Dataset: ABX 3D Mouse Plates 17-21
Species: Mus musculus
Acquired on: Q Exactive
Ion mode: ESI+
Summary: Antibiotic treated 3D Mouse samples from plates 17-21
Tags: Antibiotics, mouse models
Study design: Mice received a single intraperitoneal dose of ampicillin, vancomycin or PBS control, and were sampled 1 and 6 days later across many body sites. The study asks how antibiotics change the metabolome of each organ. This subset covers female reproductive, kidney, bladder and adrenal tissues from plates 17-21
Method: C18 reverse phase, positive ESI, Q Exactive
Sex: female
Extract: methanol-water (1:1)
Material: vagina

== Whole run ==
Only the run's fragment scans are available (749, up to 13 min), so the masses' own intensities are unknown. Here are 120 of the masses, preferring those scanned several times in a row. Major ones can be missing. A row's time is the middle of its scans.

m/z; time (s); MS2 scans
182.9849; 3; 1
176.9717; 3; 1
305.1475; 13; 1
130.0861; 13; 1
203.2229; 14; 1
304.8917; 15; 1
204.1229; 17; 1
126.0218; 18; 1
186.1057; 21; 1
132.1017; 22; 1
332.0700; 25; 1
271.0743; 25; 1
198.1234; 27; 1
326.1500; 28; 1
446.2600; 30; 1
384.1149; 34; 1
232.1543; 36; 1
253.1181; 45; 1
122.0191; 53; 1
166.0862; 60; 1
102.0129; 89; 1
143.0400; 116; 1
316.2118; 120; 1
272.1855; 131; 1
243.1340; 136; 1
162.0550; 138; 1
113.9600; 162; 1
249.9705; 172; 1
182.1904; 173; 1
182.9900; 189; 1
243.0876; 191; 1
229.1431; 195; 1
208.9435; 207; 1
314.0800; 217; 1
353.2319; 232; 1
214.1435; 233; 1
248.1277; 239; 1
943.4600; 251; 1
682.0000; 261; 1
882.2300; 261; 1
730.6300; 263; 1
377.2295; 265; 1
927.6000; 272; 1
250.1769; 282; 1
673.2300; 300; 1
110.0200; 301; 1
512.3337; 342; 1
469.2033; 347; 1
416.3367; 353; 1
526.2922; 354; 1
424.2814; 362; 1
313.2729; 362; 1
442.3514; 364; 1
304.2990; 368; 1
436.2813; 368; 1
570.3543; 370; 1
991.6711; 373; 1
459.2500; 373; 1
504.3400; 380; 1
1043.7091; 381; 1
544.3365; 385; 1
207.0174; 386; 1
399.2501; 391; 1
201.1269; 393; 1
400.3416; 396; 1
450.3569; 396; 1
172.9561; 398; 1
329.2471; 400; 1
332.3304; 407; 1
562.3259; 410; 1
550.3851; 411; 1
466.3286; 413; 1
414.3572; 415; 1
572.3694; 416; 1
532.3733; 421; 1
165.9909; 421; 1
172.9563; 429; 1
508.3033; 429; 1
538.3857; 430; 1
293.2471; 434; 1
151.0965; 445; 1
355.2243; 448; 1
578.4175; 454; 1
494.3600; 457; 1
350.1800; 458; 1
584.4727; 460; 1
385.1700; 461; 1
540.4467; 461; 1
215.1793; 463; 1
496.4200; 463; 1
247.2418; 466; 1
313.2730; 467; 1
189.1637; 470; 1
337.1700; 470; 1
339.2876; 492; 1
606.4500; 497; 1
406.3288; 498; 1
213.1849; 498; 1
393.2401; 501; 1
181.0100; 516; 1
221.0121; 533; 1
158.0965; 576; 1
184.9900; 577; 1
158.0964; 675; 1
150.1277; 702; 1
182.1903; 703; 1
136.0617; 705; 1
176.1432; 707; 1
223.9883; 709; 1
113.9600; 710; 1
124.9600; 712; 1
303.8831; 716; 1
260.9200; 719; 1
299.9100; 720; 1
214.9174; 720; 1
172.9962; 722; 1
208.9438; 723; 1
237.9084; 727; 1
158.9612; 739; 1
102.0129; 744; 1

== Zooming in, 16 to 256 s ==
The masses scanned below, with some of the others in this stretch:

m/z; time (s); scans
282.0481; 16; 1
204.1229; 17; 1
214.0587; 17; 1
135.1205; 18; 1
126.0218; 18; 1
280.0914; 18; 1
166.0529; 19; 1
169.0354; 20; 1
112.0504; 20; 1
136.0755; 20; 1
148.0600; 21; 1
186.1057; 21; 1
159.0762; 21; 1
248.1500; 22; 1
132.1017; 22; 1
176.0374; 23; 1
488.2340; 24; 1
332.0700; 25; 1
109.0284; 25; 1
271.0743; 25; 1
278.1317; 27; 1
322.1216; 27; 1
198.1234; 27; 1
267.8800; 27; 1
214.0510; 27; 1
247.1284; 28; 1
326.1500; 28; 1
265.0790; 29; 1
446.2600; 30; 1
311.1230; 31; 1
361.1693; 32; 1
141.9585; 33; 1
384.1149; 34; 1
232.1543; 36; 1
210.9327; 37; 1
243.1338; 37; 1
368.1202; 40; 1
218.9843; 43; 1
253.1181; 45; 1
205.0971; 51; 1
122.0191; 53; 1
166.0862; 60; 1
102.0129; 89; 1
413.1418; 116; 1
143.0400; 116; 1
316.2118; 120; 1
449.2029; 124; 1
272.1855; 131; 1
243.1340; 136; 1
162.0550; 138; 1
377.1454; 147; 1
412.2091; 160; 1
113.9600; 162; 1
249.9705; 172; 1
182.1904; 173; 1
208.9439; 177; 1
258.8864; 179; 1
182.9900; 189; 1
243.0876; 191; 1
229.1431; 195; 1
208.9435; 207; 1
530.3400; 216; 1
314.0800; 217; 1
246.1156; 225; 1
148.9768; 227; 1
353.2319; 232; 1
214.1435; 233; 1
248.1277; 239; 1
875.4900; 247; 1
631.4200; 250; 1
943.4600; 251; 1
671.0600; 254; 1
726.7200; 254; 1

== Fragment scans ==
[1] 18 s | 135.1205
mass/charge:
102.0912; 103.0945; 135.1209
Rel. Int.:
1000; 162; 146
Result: Tentative composition C6H16NO2+. What was isolated is the M+1 isotope of that ion.

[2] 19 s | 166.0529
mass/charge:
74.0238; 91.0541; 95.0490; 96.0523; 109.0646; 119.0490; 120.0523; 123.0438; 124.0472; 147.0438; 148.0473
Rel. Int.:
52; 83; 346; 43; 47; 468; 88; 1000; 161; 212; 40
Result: Composition C5H12NO3S+; not identified further. A better scan would help confirm this. Some main peaks are unassigned, so the spectrum may be mixed.

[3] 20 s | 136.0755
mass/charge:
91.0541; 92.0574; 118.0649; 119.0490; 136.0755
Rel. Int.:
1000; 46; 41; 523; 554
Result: Composition C8H10NO+; not identified further. Possibly formed in the source.
Fragment ions: 91.0541 C7H7+ (loss of CH3NO); 118.0649 C8H8N+ (loss of H2O); 119.0490 C8H7O+ (loss of NH3); 136.0755 precursor

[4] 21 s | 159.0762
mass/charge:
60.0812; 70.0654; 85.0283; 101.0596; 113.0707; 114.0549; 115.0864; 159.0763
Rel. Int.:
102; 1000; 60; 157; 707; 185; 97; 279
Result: Composition C6H11N2O3+; not identified further.
Fragment ions: 60.0812 C3H10N+ (loss of C3HNO3); 70.0654 C4H8N+ (loss of C2H3NO3); 85.0283 C4H5O2+ (loss of C2H6N2O); 101.0596 C5H9O2+ (loss of CH2N2O); 113.0707 C5H9N2O+ (loss of CH2O2); 114.0549 C5H8NO2+ (loss of CH3NO); 115.0864 C5H11N2O+ (loss of CO2); 159.0763 precursor

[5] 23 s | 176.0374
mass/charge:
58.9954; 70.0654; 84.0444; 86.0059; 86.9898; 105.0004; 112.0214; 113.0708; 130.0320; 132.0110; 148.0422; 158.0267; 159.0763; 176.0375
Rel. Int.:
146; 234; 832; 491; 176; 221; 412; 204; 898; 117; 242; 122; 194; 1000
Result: Composition C6H10NO3S+; not identified further.
Fragment ions: 58.9954 C2H3S+; 70.0654 C4H8N+; 84.0444 C4H6NO+ (loss of C2H4O2S); 86.0059 C3H4NS+ (loss of C3H6O3); 86.9898 C3H3OS+ (loss of C3H7NO2); 105.0004 C3H5O2S+ (loss of C3H5NO); 112.0214 C5H6NS+ (loss of CH2O2 + H2O); 130.0320 C5H8NOS+ (loss of CH2O2); 132.0110 C4H6NO2S+ (loss of C2H4O); 148.0422 C5H10NO2S+ (loss of CO); 158.0267 C6H8NO2S+ (loss of H2O); 176.0375 precursor
Possible structures (probability): 2-acetyl-1,3-thiazolidine-4-carboxylic acid, CC(=O)C1NC(C(=O)O)CS1 as [M+H]+ 13%; Lactoylcysteine, CC(O)C(=O)NC(CS)C(=O)O as [M+H-H2O]+ 3%; not listed 84%

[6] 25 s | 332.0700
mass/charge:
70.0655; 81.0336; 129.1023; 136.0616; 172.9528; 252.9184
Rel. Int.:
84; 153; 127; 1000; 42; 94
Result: Low-mass fragments fit 136.0616 C5H6N5+, 129.1023 C6H13N2O+, 81.0336 C5H5O+, 70.0655 C4H8N+. Commonly read as 136.0616 (protonated adenine), though other structures fit. Formula: undetermined. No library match.

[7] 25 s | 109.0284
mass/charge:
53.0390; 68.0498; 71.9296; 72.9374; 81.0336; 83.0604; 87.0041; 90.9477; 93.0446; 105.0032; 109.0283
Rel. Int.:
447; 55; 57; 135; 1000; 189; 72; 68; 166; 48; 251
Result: Composition C6H5O2+; not identified further.
Fragment ions: 53.0390 C4H5+ (loss of C2O2); 81.0336 C5H5O+ (loss of CO); 109.0283 precursor
Possible structures (probability): 5-Hydroxymethyl-2-furancarboxaldehyde, O=Cc1ccc(CO)o1 as [M+H-H2O]+ 9%; pyrylium-3-carbaldehyde, O=Cc1ccc[o+]c1 as [M]+ 4%; 1,4-benzoquinone, O=C1C=CC(=O)C=C1 as [M+H]+ 4%; 4-oxohexa-2,5-dienoic acid, C=CC(=O)C=CC(=O)O as [M+H-H2O]+ 4%; not listed 79%

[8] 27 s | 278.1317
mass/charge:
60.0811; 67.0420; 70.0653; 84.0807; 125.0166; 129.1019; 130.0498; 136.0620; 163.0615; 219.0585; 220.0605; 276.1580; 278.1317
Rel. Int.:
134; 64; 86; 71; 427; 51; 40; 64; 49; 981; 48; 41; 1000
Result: Level 4: C14H20N3OS+.
Fragment ions: 60.0811 C3H10N+; 70.0653 C4H8N+; 84.0807 C5H10N+; 125.0166 C5H5N2S+; 129.1019 C6H13N2O+; 219.0585 C11H11N2OS+ (loss of C3H9N); 278.1317 precursor

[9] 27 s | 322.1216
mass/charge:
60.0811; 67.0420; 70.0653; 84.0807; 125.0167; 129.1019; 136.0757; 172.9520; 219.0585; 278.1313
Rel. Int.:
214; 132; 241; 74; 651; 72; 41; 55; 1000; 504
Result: Level 4: C15H19N3O3S | [M+H]+.
Fragment ions: 60.0811 C3H10N+; 70.0653 C4H8N+; 84.0807 C5H10N+; 125.0167 C5H5N2S+; 129.1019 C6H13N2O+; 136.0757 C8H10NO+; 219.0585 C11H11N2OS+; 278.1313 C14H20N3OS+ (loss of CO2)

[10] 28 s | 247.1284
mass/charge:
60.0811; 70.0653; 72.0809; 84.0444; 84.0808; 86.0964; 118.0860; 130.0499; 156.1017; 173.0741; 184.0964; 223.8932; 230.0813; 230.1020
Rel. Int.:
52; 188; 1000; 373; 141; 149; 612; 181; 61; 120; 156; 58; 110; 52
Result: Tentatively gamma-glutamylvaline, CC(C)C(NC(=O)CCC(N)C(=O)O)C(=O)O (C10H18N2O5, [M+H]+).
Fragment ions: 60.0811 C3H10N+; 70.0653 C4H8N+; 72.0809 C4H10N+; 84.0444 C4H6NO+; 84.0808 C5H10N+; 86.0964 C5H12N+; 118.0860 C5H12NO2+; 130.0499 C5H8NO3+; 156.1017 C8H14NO2+ (loss of C2H5NO3); 184.0964 C9H14NO3+ (loss of CH5NO2); 230.1020 C10H16NO5+ (loss of NH3)
Possible structures for C10H18N2O5 [M+H]+ (probability): gamma-glutamylvaline, CC(C)C(NC(=O)CCC(N)C(=O)O)C(=O)O 67%; 2-amino-5-[[(1S)-1-carboxybutyl]amino]-5-oxopentanoic acid, CCCC(NC(=O)CCC(N)C(=O)O)C(=O)O 4%; not listed 29%

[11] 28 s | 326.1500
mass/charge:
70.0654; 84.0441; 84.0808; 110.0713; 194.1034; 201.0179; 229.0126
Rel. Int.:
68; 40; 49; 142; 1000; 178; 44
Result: Low-mass fragments fit 110.0713 C5H8N3+, 70.0654 C4H8N+. Formula: undetermined. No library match.

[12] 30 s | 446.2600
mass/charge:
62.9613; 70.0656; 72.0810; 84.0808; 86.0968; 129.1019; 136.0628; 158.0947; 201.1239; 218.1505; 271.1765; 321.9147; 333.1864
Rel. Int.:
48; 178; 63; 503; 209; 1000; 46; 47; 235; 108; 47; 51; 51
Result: Likely formula C19H35N5O7 ([M+H]+, ion C19H36N5O7+). Likely class: Polypeptides.
Fragment ions: 70.0656 C4H8N+; 72.0810 C4H10N+; 84.0808 C5H10N+; 86.0968 C5H12N+; 129.1019 C6H13N2O+; 201.1239 C9H17N2O3+; 218.1505 C9H20N3O3+; 271.1765 C12H23N4O3+

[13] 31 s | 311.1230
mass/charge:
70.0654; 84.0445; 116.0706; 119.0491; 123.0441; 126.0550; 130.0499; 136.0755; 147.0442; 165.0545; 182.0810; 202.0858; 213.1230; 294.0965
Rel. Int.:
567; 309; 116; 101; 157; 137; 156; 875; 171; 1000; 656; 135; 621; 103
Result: Formula C14H18N2O6, ion [M+H]+. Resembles Glutamyltyrosine (NC(CCC(O)=NC(Cc1ccc(O)cc1)C(=O)O)C(=O)O) but not peak for peak; possibly an isomer.
Fragment ions: 84.0445 C4H6NO+; 119.0491 C8H7O+; 123.0441 C7H7O2+; 130.0499 C5H8NO3+; 136.0755 C8H10NO+; 147.0442 C9H7O2+; 165.0545 C9H9O3+; 182.0810 C9H12NO3+; 202.0858 C12H12NO2+; 294.0965 C14H16NO6+ (loss of NH3)

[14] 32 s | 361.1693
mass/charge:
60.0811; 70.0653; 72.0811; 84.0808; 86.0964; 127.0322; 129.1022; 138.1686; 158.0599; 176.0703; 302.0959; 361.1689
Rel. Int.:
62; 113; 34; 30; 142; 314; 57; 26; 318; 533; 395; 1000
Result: Precursor loses C3H9N to 302.0959. Low-mass fragments fit 129.1022 C6H13N2O+, 86.0964 C5H12N+, 84.0808 C5H10N+, 72.0811 C4H10N+, 70.0653 C4H8N+, 60.0811 C3H10N+. Commonly read as 86.0964 (leucine or isoleucine immonium), 70.0653 (proline immonium), though other structures fit. Tentative formulas, best first: C18H25N4O2S+, score 0.28. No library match.

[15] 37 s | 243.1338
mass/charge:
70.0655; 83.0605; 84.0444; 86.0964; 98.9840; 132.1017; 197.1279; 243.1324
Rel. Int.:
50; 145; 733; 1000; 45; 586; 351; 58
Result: Composition C11H19N2O4+; not identified further.
Fragment ions: 70.0655 C4H8N+; 83.0605 C4H7N2+; 84.0444 C4H6NO+; 86.0964 C5H12N+; 132.1017 C6H14NO2+; 197.1279 C10H17N2O2+ (loss of CH2O2); 243.1324 precursor

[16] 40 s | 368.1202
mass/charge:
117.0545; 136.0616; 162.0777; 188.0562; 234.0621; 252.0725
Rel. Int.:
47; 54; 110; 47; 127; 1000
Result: Likely formula C14H17N5O7 ([M+H]+, ion C14H18N5O7+).
Fragment ions: 117.0545 C5H9O3+; 136.0616 C5H6N5+; 162.0777 C7H8N5+; 188.0562 C8H6N5O+; 234.0621 C9H8N5O3+; 252.0725 C9H10N5O4+
Possible structures for C14H17N5O7 [M+H]+ (probability): O=C(O)CC(Nc1ncnc2c1ncn2C1CC(O)C(CO)O1)C(=O)O (in silico) 21%; not listed 79%

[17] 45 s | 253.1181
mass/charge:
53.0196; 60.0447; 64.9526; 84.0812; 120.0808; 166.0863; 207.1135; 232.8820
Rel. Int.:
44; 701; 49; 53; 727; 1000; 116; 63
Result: [M+H]+ of C12H16N2O4: Ser-phe, NC(CO)C(=O)NC(Cc1ccccc1)C(=O)O, or an isomer much like it.
Fragment ions: 60.0447 C2H6NO+; 84.0812 C5H10N+; 120.0808 C8H10N+; 166.0863 C9H12NO2+ (loss of C3H5NO2); 207.1135 C11H15N2O2+ (loss of CH2O2)

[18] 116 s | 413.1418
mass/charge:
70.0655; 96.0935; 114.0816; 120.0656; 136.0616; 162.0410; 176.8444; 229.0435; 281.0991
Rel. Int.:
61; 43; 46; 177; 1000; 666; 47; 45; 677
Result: [M+H]+ of C15H20N6O8, probably N6-Threonylcarbamoyladenosine, CC(O)C(NC(=O)Nc1ncnc2c1ncn2C1OC(CO)C(O)C1O)C(=O)O.
Fragment ions: 70.0655 C4H8N+; 120.0656 C4H10NO3+ (piece *NC(C(=O)O)C(C)O); 136.0616 C5H6N5+ protonated adenine; 162.0410 C6H4N5O+; 281.0991 C10H13N6O4+ (piece *n1cnc2c(NC(=O)NC(C(=O)O)C(C)O)ncnc21)
Possible structures for C15H20N6O8 [M+H]+ (probability): N6-Threonylcarbamoyladenosine, CC(O)C(NC(=O)Nc1ncnc2c1ncn2C1OC(CO)C(O)C1O)C(=O)O 76%; not listed 24%

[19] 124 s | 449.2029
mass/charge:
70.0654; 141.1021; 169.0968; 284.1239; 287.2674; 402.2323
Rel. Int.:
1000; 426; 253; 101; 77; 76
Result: Likely formula C21H28N4O7 ([M+H]+, ion C21H29N4O7+).
Fragment ions: 70.0654 C4H8N+; 141.1021 C7H13N2O+; 169.0968 C8H13N2O2+; 284.1239 C12H18N3O5+
Possible structures for C21H28N4O7 [M+H]+ (probability): CC(NC(=O)C1CCCN1)C(=O)NC(CC(=O)O)C(=O)NC(Cc1ccccc1)C(=O)O (in silico) 15%; CC(N)C(=O)N1CCCC1C(=O)NC(CC(=O)O)C(=O)NC(Cc1ccccc1)C(=O)O (in silico) 9%; not listed 76%

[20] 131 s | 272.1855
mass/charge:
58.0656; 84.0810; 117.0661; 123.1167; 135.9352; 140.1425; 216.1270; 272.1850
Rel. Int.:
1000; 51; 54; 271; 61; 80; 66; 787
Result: Likely formula C14H25NO4 ([M+H]+, ion C14H26NO4+).
Fragment ions: 58.0656 C3H8N+; 84.0810 C5H10N+; 123.1167 C9H15+; 140.1425 C9H18N+; 272.1850 precursor
Possible structures for C14H25NO4 [M+H]+ (probability): COC(=O)CCC(=O)OC1CC(C)(C)NC(C)(C)C1 25%; CC1(C)CC(OC(=O)CCCC(=O)O)CC(C)(C)N1 23%; CC(CC(=O)OC1CC(C)(C)NC(C)(C)C1)C(=O)O 4%; not listed 48%

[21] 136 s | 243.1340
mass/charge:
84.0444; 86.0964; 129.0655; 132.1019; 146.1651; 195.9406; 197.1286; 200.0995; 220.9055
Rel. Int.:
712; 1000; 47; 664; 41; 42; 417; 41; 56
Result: Composition C11H19N2O4+; not identified further.
Fragment ions: 84.0444 C4H6NO+; 86.0964 C5H12N+; 129.0655 C5H9N2O2+; 132.1019 C6H14NO2+; 197.1286 C10H17N2O2+ (loss of CH2O2)

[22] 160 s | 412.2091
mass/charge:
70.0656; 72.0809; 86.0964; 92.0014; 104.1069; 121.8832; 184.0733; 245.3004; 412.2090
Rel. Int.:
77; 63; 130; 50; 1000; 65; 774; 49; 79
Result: Likely formula C17H34NO8P ([M+H]+, ion C17H35NO8P+).
Fragment ions: 70.0656 C4H8N+; 72.0809 C4H10N+; 86.0964 C5H12N+; 104.1069 C5H14NO+; 184.0733 C5H15NO4P+; 412.2090 precursor

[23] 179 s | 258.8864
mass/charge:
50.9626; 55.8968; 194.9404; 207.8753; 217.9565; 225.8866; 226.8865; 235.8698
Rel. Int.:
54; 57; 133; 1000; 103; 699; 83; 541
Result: Probably not a sample metabolite as such: iron adduct ion, Fe2C4H5NO5+.

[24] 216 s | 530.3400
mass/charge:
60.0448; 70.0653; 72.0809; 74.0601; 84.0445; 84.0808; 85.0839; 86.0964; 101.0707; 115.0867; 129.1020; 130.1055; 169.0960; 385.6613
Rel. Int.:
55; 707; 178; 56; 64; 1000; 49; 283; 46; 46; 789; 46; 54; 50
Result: Low-mass fragments fit 129.1020 C6H13N2O+, 86.0964 C5H12N+, 84.0808 C5H10N+, 84.0445 C4H6NO+, 74.0601 C3H8NO+, 72.0809 C4H10N+, 70.0653 C4H8N+, 60.0448 C2H6NO+. Commonly read as 86.0964 (leucine or isoleucine immonium), 84.0808 (lysine or pipecolate immonium), 70.0653 (proline immonium), though other structures fit. Tentative formulas, best first: C30H48N3O3S+, score 0.21. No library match.

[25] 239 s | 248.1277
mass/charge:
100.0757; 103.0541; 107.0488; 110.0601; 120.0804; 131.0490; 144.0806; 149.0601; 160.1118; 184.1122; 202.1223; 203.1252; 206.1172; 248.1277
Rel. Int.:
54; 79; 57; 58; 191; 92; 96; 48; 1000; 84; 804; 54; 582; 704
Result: Likely formula C14H17NO3 ([M+H]+, ion C14H18NO3+).
Fragment ions: 100.0757 C5H10NO+; 103.0541 C8H7+; 107.0488 C7H7O+; 110.0601 C6H8NO+; 120.0804 C8H10N+; 131.0490 C9H7O+; 144.0806 C10H10N+; 149.0601 C9H9O2+ (loss of C5H9NO); 160.1118 C11H14N+ (loss of C3H4O3); 184.1122 C13H14N+ (loss of CH2O2 + H2O); 202.1223 C13H16NO+ (loss of CH2O2); 206.1172 C12H16NO2+ (loss of C2H2O); 248.1277 precursor
Possible structures for C14H17NO3 [M+H]+ (probability): 2-(4-oxopent-2-en-2-ylamino)-3-phenylpropanoic acid, CC(=O)C=C(C)NC(Cc1ccccc1)C(=O)O 44%; not listed 56%

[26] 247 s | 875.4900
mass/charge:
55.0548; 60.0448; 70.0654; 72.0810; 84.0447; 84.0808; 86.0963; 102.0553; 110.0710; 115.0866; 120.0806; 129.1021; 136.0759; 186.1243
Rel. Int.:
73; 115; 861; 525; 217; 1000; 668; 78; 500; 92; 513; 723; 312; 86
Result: Low-mass fragments fit 136.0759 C8H10NO+, 129.1021 C6H13N2O+, 120.0806 C8H10N+, 115.0866 C5H11N2O+, 110.0710 C5H8N3+, 102.0553 C4H8NO2+, 86.0963 C5H12N+, 84.0808 C5H10N+, 84.0447 C4H6NO+, 72.0810 C4H10N+, 70.0654 C4H8N+, 60.0448 C2H6NO+, 55.0548 C4H7+. Commonly read as 136.0759 (tyrosine immonium), 120.0806 (phenylalanine immonium), 110.0710 (histidine immonium), though other structures fit. Formula: undetermined. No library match.

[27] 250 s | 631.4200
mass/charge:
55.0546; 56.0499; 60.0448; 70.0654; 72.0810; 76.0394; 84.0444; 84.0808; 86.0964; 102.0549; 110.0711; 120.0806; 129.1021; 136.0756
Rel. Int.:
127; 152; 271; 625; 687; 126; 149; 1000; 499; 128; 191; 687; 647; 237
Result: Low-mass fragments fit 136.0756 C8H10NO+, 129.1021 C6H13N2O+, 120.0806 C8H10N+, 110.0711 C5H8N3+, 102.0549 C4H8NO2+, 86.0964 C5H12N+, 84.0808 C5H10N+, 84.0444 C4H6NO+, 76.0394 C2H6NO2+, 72.0810 C4H10N+, 70.0654 C4H8N+, 60.0448 C2H6NO+, 56.0499 C3H6N+, 55.0546 C4H7+. Commonly read as 136.0756 (tyrosine immonium), 120.0806 (phenylalanine immonium), 110.0711 (histidine immonium), though other structures fit. Formula: undetermined. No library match.

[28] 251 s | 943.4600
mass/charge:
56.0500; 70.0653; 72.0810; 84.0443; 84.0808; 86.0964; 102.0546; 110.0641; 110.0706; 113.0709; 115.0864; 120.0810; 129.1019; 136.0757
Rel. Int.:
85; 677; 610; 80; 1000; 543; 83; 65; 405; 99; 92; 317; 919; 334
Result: Low-mass fragments fit 136.0757 C8H10NO+, 129.1019 C6H13N2O+, 120.0810 C8H10N+, 115.0864 C5H11N2O+, 113.0709 C5H9N2O+, 110.0706 C5H8N3+, 102.0546 C4H8NO2+, 86.0964 C5H12N+, 84.0808 C5H10N+, 84.0443 C4H6NO+, 72.0810 C4H10N+, 70.0653 C4H8N+, 56.0500 C3H6N+. Commonly read as 136.0757 (tyrosine immonium), 120.0810 (phenylalanine immonium), 110.0706 (histidine immonium), though other structures fit. Formula: undetermined. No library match.

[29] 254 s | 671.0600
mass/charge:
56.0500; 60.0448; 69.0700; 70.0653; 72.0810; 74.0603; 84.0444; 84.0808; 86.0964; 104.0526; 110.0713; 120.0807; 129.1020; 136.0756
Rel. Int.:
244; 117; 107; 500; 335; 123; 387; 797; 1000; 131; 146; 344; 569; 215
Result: Low-mass fragments fit 136.0756 C8H10NO+, 129.1020 C6H13N2O+, 120.0807 C8H10N+, 110.0713 C5H8N3+, 86.0964 C5H12N+, 84.0808 C5H10N+, 84.0444 C4H6NO+, 74.0603 C3H8NO+, 72.0810 C4H10N+, 70.0653 C4H8N+, 69.0700 C5H9+, 60.0448 C2H6NO+, 56.0500 C3H6N+. Commonly read as 136.0756 (tyrosine immonium), 120.0807 (phenylalanine immonium), 86.0964 (leucine or isoleucine immonium), though other structures fit. Formula: undetermined. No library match.

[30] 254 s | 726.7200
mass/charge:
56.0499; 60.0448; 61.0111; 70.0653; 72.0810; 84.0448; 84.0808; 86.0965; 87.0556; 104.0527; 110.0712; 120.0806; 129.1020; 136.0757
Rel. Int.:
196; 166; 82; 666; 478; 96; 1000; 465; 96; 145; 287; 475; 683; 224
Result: Low-mass fragments fit 136.0757 C8H10NO+, 129.1020 C6H13N2O+, 120.0806 C8H10N+, 110.0712 C5H8N3+, 87.0556 C3H7N2O+, 86.0965 C5H12N+, 84.0808 C5H10N+, 84.0448 C4H6NO+, 72.0810 C4H10N+, 70.0653 C4H8N+, 60.0448 C2H6NO+, 56.0499 C3H6N+. Commonly read as 136.0757 (tyrosine immonium), 120.0806 (phenylalanine immonium), 110.0712 (histidine immonium), though other structures fit. Formula: undetermined. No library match.

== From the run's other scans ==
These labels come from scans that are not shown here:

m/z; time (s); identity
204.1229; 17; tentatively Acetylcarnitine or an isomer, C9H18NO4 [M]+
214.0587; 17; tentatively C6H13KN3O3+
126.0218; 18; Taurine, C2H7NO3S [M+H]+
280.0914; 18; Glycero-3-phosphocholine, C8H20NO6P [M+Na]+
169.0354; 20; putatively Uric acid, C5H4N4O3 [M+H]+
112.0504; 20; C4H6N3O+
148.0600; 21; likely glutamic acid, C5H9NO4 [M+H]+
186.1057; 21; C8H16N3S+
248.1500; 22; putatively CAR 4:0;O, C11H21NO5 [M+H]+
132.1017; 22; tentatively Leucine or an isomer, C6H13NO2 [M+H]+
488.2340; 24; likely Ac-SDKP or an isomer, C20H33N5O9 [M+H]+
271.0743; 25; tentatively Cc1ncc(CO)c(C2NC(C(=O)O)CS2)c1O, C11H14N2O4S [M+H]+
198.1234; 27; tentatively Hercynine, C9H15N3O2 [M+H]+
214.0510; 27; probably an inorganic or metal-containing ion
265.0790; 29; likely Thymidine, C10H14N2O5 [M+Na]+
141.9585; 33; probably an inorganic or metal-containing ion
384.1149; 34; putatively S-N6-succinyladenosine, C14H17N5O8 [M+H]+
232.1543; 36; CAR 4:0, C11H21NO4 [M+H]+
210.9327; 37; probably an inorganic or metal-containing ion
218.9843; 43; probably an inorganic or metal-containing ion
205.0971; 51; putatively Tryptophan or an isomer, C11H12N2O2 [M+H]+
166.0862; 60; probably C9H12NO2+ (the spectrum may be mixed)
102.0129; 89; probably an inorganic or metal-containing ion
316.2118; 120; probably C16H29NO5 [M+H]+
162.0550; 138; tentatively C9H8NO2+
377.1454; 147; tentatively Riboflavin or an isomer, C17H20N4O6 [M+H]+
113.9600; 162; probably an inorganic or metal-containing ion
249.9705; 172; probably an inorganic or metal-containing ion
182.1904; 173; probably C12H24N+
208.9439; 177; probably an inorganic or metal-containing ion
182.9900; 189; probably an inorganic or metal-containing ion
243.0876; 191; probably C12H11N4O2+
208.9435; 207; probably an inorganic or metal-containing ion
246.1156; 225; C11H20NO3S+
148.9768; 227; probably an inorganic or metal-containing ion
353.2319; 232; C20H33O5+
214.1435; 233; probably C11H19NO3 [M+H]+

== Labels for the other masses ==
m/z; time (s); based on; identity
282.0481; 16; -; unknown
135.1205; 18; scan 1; perhaps an isotope peak of C6H16NO2+
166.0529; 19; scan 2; probably C5H12NO3S+ (the spectrum may be mixed)
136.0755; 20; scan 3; C8H10NO+
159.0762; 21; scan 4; C6H11N2O3+
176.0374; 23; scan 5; C6H10NO3S+
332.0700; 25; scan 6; unknown
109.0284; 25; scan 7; C6H5O2+
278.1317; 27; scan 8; C14H20N3OS+
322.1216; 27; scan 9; probably C15H19N3O3S [M+H]+
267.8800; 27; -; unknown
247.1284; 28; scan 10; tentatively gamma-glutamylvaline, C10H18N2O5 [M+H]+
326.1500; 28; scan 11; unknown
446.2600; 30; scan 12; probably C19H35N5O7 [M+H]+
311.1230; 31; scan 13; tentatively Glutamyltyrosine or an isomer, C14H18N2O6 [M+H]+
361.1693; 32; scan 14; unknown
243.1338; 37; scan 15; C11H19N2O4+
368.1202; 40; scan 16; probably C14H17N5O7 [M+H]+
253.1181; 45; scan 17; Ser-phe or an isomer, C12H16N2O4 [M+H]+
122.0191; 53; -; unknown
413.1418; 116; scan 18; likely N6-Threonylcarbamoyladenosine, C15H20N6O8 [M+H]+
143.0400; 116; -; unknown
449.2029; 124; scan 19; probably C21H28N4O7 [M+H]+
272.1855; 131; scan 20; probably C14H25NO4 [M+H]+
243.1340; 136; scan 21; C11H19N2O4+
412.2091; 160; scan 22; probably C17H34NO8P [M+H]+
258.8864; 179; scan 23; probably an iron adduct ion
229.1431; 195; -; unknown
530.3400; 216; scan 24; unknown
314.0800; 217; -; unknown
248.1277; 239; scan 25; probably C14H17NO3 [M+H]+
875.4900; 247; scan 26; unknown
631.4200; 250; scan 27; unknown
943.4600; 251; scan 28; unknown
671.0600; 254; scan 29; unknown
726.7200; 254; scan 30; unknown